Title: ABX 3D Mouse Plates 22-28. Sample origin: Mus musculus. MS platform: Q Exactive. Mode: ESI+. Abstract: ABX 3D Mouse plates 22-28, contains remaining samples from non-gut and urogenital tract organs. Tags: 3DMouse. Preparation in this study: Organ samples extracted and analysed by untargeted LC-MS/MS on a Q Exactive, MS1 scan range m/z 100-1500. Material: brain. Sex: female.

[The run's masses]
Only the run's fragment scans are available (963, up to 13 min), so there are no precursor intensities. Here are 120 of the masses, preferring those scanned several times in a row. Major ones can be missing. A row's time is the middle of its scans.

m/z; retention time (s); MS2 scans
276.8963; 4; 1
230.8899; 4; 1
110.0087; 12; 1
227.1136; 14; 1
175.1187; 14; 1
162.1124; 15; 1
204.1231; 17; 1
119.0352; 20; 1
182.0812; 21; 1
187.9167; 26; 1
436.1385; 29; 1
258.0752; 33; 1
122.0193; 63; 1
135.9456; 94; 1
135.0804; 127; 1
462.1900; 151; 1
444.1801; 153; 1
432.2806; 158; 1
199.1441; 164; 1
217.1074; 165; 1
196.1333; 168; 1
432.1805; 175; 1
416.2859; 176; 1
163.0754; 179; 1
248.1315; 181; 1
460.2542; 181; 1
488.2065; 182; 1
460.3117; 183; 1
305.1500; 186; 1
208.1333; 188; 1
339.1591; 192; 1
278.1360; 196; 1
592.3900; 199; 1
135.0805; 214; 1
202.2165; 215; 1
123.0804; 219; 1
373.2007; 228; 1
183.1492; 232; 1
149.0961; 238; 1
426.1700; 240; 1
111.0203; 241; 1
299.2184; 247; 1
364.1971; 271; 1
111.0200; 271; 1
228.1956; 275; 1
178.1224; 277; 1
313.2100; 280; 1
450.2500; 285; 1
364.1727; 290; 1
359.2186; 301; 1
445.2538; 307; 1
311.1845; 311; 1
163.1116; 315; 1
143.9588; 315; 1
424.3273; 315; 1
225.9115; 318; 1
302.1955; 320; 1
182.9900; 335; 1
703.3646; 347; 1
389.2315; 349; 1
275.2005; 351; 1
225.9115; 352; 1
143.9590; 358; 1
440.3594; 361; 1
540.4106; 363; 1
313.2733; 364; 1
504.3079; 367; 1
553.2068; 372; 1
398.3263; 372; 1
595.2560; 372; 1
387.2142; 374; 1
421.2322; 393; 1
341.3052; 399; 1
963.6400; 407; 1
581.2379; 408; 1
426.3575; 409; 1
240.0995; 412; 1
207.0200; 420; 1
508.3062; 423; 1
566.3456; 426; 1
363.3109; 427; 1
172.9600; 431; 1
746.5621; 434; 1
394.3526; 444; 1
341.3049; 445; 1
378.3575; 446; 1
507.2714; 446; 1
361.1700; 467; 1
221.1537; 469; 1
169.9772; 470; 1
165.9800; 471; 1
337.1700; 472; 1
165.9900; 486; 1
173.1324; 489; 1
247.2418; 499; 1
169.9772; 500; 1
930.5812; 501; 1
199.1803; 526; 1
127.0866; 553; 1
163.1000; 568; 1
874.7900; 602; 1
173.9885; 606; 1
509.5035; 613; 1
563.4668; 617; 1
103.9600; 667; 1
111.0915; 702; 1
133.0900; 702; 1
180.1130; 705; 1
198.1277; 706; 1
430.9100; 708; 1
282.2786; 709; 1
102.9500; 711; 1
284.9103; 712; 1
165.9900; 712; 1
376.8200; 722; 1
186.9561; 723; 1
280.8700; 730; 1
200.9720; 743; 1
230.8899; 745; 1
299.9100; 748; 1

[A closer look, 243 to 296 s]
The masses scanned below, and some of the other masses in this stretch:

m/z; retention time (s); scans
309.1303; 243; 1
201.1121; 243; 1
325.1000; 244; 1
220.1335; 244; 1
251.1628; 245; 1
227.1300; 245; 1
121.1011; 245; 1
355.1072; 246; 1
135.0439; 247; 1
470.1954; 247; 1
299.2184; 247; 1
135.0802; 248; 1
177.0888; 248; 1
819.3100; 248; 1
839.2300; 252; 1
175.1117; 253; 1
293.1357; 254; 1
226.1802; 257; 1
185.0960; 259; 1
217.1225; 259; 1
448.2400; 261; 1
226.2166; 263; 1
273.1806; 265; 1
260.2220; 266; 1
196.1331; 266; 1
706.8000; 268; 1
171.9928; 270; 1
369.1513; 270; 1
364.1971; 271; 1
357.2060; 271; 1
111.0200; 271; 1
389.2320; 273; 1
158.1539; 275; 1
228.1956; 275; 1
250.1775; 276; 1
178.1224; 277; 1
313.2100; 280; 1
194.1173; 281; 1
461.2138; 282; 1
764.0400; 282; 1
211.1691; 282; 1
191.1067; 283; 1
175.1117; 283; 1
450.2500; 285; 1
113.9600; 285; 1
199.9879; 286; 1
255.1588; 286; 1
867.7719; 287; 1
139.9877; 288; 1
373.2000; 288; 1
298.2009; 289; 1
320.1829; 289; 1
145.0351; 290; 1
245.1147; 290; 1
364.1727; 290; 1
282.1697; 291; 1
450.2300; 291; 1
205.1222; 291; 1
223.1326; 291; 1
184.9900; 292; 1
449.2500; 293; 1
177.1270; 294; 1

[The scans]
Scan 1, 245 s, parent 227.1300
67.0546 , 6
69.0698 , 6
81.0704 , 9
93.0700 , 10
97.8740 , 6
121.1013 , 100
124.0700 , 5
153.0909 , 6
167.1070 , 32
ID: Fragments with one fitting formula: 121.1013 C9H13+, 93.0700 C7H9+, 81.0704 C6H9+, 69.0698 C5H9+, 67.0546 C5H7+.

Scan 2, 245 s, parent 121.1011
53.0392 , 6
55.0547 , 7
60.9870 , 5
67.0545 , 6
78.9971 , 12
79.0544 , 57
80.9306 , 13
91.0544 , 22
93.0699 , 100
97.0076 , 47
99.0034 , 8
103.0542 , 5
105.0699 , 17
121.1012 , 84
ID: The ion is C9H13+.

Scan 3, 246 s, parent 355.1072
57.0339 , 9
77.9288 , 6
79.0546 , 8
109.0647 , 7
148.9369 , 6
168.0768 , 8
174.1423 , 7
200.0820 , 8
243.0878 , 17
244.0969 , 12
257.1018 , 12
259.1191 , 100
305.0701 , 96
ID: Likely formula C14H18N4O5S ([M+H]+, ion C14H19N4O5S+).

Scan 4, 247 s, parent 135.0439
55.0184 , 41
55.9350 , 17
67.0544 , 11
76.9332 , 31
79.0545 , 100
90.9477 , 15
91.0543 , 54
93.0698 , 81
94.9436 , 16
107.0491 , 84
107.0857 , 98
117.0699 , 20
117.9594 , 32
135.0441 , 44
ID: Neutral losses: CO to 107.0491, CO2 to 91.0543. The ion is C8H7O2+. May be an in-source fragment.

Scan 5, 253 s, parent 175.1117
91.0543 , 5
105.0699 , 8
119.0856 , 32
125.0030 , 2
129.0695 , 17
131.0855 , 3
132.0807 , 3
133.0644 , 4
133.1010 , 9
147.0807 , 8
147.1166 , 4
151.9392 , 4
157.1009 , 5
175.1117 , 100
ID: The ion is C12H15O+.

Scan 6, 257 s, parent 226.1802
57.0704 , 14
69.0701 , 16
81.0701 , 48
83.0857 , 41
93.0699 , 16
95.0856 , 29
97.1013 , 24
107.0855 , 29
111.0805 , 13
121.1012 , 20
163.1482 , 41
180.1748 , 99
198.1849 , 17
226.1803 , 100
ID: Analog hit: FA 13:1;O2 | [M+H-H2O]+ | delta -0.9840 | +HN -O. (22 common, 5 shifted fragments) Ion formula C13H24NO2+. Likely change: O replaced by NH (such as acid to amide). The formula is firmer than the structure.

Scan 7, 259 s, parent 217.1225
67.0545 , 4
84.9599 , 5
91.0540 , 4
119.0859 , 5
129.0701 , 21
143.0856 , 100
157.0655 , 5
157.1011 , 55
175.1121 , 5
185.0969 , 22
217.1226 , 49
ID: The ion is C14H17O2+.

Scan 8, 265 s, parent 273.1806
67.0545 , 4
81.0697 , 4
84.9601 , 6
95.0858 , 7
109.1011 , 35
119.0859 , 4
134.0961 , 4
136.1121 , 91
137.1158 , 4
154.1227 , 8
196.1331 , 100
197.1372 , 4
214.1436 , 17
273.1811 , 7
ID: Likely formula C13H21NO4 ([M+NH4]+, ion C13H25N2O4+).

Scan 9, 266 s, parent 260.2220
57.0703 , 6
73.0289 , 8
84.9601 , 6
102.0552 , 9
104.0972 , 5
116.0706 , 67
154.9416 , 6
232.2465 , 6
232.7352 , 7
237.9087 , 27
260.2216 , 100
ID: Likely formula C14H29NO3 ([M+H]+, ion C14H30NO3+). This scan alone may not settle the call.

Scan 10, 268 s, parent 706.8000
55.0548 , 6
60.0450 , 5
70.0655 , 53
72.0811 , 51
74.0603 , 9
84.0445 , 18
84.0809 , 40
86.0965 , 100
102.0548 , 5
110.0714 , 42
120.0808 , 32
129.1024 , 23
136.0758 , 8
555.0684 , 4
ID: Fragments with one fitting formula: 110.0714 C5H8N3+, 86.0965 C5H12N+, 84.0809 C5H10N+, 72.0811 C4H10N+, 70.0655 C4H8N+. Possible markers: 110.0714 (histidine immonium), 86.0965 (leucine or isoleucine immonium), 84.0809 (lysine or pipecolate immonium).

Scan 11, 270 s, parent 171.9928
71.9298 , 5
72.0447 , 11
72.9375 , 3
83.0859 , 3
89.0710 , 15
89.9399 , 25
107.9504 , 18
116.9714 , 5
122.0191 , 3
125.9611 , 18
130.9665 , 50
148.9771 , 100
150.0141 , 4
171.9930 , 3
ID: Reads as inorganic or metal-containing ion.

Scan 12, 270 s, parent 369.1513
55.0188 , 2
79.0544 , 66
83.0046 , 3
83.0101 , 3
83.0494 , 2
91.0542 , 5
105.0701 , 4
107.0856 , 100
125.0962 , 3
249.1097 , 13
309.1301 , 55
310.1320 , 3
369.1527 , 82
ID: Likely formula C16H26O8 ([M+Na]+, ion C16H26NaO8+). Likely class: Carboxylic acids and derivatives.
Chance of each structure for C16H26O8 [M+Na]+: 3,6,8-triacetyloxyoctyl acetate, CC(=O)OCCC(CCC(CCOC(C)=O)OC(C)=O)OC(C)=O, p=0.36; [6-acetyloxy-2,5-bis(acetyloxymethyl)hexyl] acetate, CC(=O)OCC(CCC(COC(C)=O)COC(C)=O)COC(C)=O, p=0.07; (3,5,6-triacetyloxy-2-methylheptyl) acetate, CC(=O)OCC(C)C(CC(OC(C)=O)C(C)OC(C)=O)OC(C)=O, p=0.06; other, p=0.51

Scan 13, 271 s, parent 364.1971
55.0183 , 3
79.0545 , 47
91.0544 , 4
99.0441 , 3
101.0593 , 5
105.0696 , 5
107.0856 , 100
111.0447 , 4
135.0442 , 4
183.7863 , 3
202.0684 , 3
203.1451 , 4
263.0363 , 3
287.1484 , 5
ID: Comes out with scan 12, and the two masses fit one molecule, C16H26O8, as [M+Na]+ there and [M+NH4]+ here. So this ion is probably C16H30NO8+.
Chance of each structure for C16H26O8 [M+NH4]+: 3,6,8-triacetyloxyoctyl acetate, CC(=O)OCCC(CCC(CCOC(C)=O)OC(C)=O)OC(C)=O, p=0.20; [6-acetyloxy-2,5-bis(acetyloxymethyl)hexyl] acetate, CC(=O)OCC(CCC(COC(C)=O)COC(C)=O)COC(C)=O, p=0.08; 2,7,8-triacetyloxyoctyl acetate, CC(=O)OCC(CCCCC(COC(C)=O)OC(C)=O)OC(C)=O, p=0.04; (3,5,6-triacetyloxy-2-methylheptyl) acetate, CC(=O)OCC(C)C(CC(OC(C)=O)C(C)OC(C)=O)OC(C)=O, p=0.04; other, p=0.64

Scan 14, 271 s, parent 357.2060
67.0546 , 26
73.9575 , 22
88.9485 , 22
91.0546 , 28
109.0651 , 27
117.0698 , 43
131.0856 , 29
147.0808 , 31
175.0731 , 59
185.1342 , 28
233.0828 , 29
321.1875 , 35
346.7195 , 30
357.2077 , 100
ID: Ion formula probably C22H29O4+.

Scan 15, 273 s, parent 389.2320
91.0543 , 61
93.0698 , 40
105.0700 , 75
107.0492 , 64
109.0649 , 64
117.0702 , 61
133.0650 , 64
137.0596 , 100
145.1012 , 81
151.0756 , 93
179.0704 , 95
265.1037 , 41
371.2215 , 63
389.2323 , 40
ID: Ion formula probably C23H33O5+.

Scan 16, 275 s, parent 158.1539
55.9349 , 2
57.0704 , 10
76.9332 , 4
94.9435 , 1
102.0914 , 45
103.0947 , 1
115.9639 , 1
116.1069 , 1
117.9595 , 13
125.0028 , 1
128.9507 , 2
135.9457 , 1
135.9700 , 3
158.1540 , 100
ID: Likely formula C9H19NO ([M+H]+, ion C9H20NO+).

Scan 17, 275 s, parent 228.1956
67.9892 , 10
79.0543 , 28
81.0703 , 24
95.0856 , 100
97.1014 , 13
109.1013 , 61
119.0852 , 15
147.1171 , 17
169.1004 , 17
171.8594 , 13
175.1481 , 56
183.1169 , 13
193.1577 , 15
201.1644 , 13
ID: The ion is C13H26NO2+.

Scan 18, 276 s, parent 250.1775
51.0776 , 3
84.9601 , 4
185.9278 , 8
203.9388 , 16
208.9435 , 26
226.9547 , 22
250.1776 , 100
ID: The ion is C13H25NNaO2+. Another ion of the same compound would help confirm this.

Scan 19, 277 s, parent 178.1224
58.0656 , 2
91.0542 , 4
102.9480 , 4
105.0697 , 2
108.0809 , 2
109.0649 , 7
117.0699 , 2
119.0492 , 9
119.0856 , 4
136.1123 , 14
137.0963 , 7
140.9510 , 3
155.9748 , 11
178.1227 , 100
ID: Neutral losses: C2H2O to 136.1123, C3H9N to 119.0492. Ion formula probably C11H16NO+.

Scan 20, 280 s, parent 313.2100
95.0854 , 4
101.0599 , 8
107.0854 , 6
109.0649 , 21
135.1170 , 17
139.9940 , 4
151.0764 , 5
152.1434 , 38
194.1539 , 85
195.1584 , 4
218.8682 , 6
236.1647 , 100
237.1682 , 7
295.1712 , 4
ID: Fragments with one fitting formula: 109.0649 C7H9O+, 107.0854 C8H11+, 101.0599 C5H9O2+.

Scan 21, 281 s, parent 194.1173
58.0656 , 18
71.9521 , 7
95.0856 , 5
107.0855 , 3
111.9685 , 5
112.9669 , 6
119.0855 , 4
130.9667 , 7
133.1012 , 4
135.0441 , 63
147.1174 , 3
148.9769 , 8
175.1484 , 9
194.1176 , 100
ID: Neutral losses: C3H9N to 135.0441. Likely formula C11H15NO2 ([M+H]+, ion C11H16NO2+).

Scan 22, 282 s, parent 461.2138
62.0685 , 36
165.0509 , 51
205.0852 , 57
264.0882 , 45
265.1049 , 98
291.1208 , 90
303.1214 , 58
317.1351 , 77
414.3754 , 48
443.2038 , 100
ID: Neutral losses: H2O to 443.2038. Ion formula probably C23H34NaO8+.

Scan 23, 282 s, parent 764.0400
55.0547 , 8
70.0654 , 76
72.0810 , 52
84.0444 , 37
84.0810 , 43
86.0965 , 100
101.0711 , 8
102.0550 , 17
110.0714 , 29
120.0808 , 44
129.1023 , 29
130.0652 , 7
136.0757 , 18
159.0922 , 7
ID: Fragments with one fitting formula: 120.0808 C8H10N+, 86.0965 C5H12N+, 84.0810 C5H10N+, 72.0810 C4H10N+, 70.0654 C4H8N+. Possible markers: 120.0808 (phenylalanine immonium), 84.0810 (lysine or pipecolate immonium), 70.0654 (proline immonium).

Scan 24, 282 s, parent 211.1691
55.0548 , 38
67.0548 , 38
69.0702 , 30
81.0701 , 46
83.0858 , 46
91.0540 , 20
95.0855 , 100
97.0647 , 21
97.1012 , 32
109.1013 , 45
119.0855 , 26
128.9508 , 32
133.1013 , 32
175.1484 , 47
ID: Neutral losses: 2 H2O to 175.1484. Probably FA 13:1;O, C13H24O3, as [M+H-H2O]+.

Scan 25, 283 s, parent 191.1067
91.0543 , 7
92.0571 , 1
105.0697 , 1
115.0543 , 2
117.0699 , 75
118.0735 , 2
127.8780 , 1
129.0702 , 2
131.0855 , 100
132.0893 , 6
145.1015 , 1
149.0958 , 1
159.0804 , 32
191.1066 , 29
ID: The ion is C12H15O2+.

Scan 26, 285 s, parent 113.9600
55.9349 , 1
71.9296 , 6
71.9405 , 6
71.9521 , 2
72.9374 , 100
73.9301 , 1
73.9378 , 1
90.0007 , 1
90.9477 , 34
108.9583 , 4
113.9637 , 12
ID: Reads as inorganic or metal-containing ion.

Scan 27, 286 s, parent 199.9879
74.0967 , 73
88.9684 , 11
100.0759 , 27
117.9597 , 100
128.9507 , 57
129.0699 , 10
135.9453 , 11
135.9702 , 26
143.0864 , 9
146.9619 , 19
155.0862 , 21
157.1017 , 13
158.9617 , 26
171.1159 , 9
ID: Reads as inorganic or metal-containing ion.

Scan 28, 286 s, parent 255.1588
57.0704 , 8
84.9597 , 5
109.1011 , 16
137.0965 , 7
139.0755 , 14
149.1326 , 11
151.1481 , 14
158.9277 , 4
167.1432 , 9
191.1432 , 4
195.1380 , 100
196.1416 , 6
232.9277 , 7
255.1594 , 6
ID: Neutral losses: C2H4O2 to 195.1380, C6H10O4 to 109.1011. Likely formula C14H22O4 ([M+H]+, ion C14H23O4+).

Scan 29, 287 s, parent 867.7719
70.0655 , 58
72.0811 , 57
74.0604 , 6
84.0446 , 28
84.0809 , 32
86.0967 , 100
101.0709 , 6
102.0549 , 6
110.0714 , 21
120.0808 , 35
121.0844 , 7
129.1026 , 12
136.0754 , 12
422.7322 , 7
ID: Fragments with one fitting formula: 120.0808 C8H10N+, 86.0967 C5H12N+, 84.0809 C5H10N+, 72.0811 C4H10N+, 70.0655 C4H8N+. Possible markers: 120.0808 (phenylalanine immonium), 86.0967 (leucine or isoleucine immonium), 84.0809 (lysine or pipecolate immonium).

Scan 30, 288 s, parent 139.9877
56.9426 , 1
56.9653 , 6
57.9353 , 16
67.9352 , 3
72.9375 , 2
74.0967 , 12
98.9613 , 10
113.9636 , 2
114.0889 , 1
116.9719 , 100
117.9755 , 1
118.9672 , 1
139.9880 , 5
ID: Reads as inorganic or metal-containing ion. This scan alone may not settle the call.

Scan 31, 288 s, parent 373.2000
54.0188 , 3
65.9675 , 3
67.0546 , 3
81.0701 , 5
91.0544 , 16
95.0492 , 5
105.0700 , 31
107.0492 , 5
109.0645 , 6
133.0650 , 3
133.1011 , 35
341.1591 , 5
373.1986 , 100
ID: Fragments with one fitting formula: 133.1011 C10H13+, 105.0700 C8H9+, 95.0492 C6H7O+, 91.0544 C7H7+, 81.0701 C6H9+. Possible markers: 91.0544 (benzyl or tropylium). Formula candidates: C22H29O5+, score 0.67.

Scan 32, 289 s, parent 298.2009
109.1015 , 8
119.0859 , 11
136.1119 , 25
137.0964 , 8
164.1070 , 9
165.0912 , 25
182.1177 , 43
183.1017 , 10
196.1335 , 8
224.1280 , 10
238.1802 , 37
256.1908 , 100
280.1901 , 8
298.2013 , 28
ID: Ion formula probably C16H28NO4+.

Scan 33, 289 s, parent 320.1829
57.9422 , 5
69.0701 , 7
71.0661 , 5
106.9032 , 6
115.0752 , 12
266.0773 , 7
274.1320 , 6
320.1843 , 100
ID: Likely formula C16H27NO4 ([M+Na]+, ion C16H27NNaO4+).

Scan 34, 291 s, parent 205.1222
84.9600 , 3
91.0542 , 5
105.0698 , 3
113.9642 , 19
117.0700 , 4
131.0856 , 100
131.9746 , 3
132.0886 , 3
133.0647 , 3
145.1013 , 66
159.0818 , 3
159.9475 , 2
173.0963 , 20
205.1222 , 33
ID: The ion is C13H17O2+.

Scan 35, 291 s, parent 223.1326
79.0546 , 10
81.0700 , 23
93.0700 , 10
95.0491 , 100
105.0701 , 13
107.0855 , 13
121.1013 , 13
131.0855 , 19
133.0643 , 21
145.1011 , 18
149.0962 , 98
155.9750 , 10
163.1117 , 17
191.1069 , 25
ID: The ion is C13H19O3+.

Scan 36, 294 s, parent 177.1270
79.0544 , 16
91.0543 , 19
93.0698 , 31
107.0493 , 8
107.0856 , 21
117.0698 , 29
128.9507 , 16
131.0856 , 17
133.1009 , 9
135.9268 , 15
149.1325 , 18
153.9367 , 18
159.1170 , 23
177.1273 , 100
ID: The ion is C12H17O+.

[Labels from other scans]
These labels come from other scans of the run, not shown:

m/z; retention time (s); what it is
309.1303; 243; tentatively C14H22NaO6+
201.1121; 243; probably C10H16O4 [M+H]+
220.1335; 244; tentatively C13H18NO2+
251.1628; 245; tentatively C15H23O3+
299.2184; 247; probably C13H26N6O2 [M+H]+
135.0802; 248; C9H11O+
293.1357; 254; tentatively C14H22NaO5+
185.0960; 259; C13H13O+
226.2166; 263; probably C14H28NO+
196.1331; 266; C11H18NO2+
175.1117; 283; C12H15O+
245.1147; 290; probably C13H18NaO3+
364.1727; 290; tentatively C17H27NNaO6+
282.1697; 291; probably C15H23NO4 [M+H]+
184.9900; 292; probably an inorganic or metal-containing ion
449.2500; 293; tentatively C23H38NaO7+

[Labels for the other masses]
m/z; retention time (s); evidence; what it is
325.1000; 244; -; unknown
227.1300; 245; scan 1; unknown
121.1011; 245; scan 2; C9H13+
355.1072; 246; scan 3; probably C14H18N4O5S [M+H]+
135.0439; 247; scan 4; probably C8H7O2+
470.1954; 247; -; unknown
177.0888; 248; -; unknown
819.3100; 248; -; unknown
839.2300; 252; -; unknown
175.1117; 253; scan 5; C12H15O+
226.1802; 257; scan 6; C13H24NO2+
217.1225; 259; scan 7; C14H17O2+
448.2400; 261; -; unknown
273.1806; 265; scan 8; probably C13H21NO4 [M+NH4]+
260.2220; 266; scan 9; probably C14H29NO3 [M+H]+
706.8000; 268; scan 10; unknown
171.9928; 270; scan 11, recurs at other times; probably an inorganic or metal-containing ion (perhaps background, or a peak's tail)
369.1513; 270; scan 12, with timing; probably [M+Na]+ of the molecule that gives 364.1971 (C16H26O8)
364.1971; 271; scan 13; probably C16H26O8 [M+NH4]+
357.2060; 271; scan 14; tentatively C22H29O4+
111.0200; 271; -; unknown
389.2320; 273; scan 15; tentatively C23H33O5+
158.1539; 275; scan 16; probably C9H19NO [M+H]+
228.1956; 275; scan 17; C13H26NO2+
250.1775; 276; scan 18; probably C13H25NNaO2+
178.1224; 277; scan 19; tentatively C11H16NO+
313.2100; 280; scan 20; unknown
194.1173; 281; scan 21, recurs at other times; probably C11H15NO2 [M+H]+ (perhaps background, or a peak's tail)
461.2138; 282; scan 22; tentatively C23H34NaO8+
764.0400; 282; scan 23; unknown
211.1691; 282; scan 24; likely FA 13:1;O, C13H24O3 [M+H-H2O]+
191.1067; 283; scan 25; C12H15O2+
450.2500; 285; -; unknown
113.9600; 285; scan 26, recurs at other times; probably an inorganic or metal-containing ion (perhaps background, or a peak's tail)
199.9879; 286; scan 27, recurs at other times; probably an inorganic or metal-containing ion (perhaps background, or a peak's tail)
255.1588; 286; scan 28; probably C14H22O4 [M+H]+
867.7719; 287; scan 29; unknown
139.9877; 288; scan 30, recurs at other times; probably an inorganic or metal-containing ion (perhaps background, or a peak's tail)
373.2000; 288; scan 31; unknown
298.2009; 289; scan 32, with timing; probably [M+H]+ of the molecule that gives 320.1829 (C16H27NO4)
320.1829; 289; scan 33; probably C16H27NO4 [M+Na]+
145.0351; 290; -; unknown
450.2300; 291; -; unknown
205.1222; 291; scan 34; C13H17O2+
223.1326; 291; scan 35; C13H19O3+
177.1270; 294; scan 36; C12H17O+

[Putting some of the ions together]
- At 271 s, 2 masses probably come from one molecule, C16H26O8: 364.1971 [M+NH4]+ and 369.1513 [M+Na]+.
- At 289 s, 2 masses probably come from one molecule, C16H27NO4: 320.1829 [M+Na]+ and 298.2009 [M+H]+.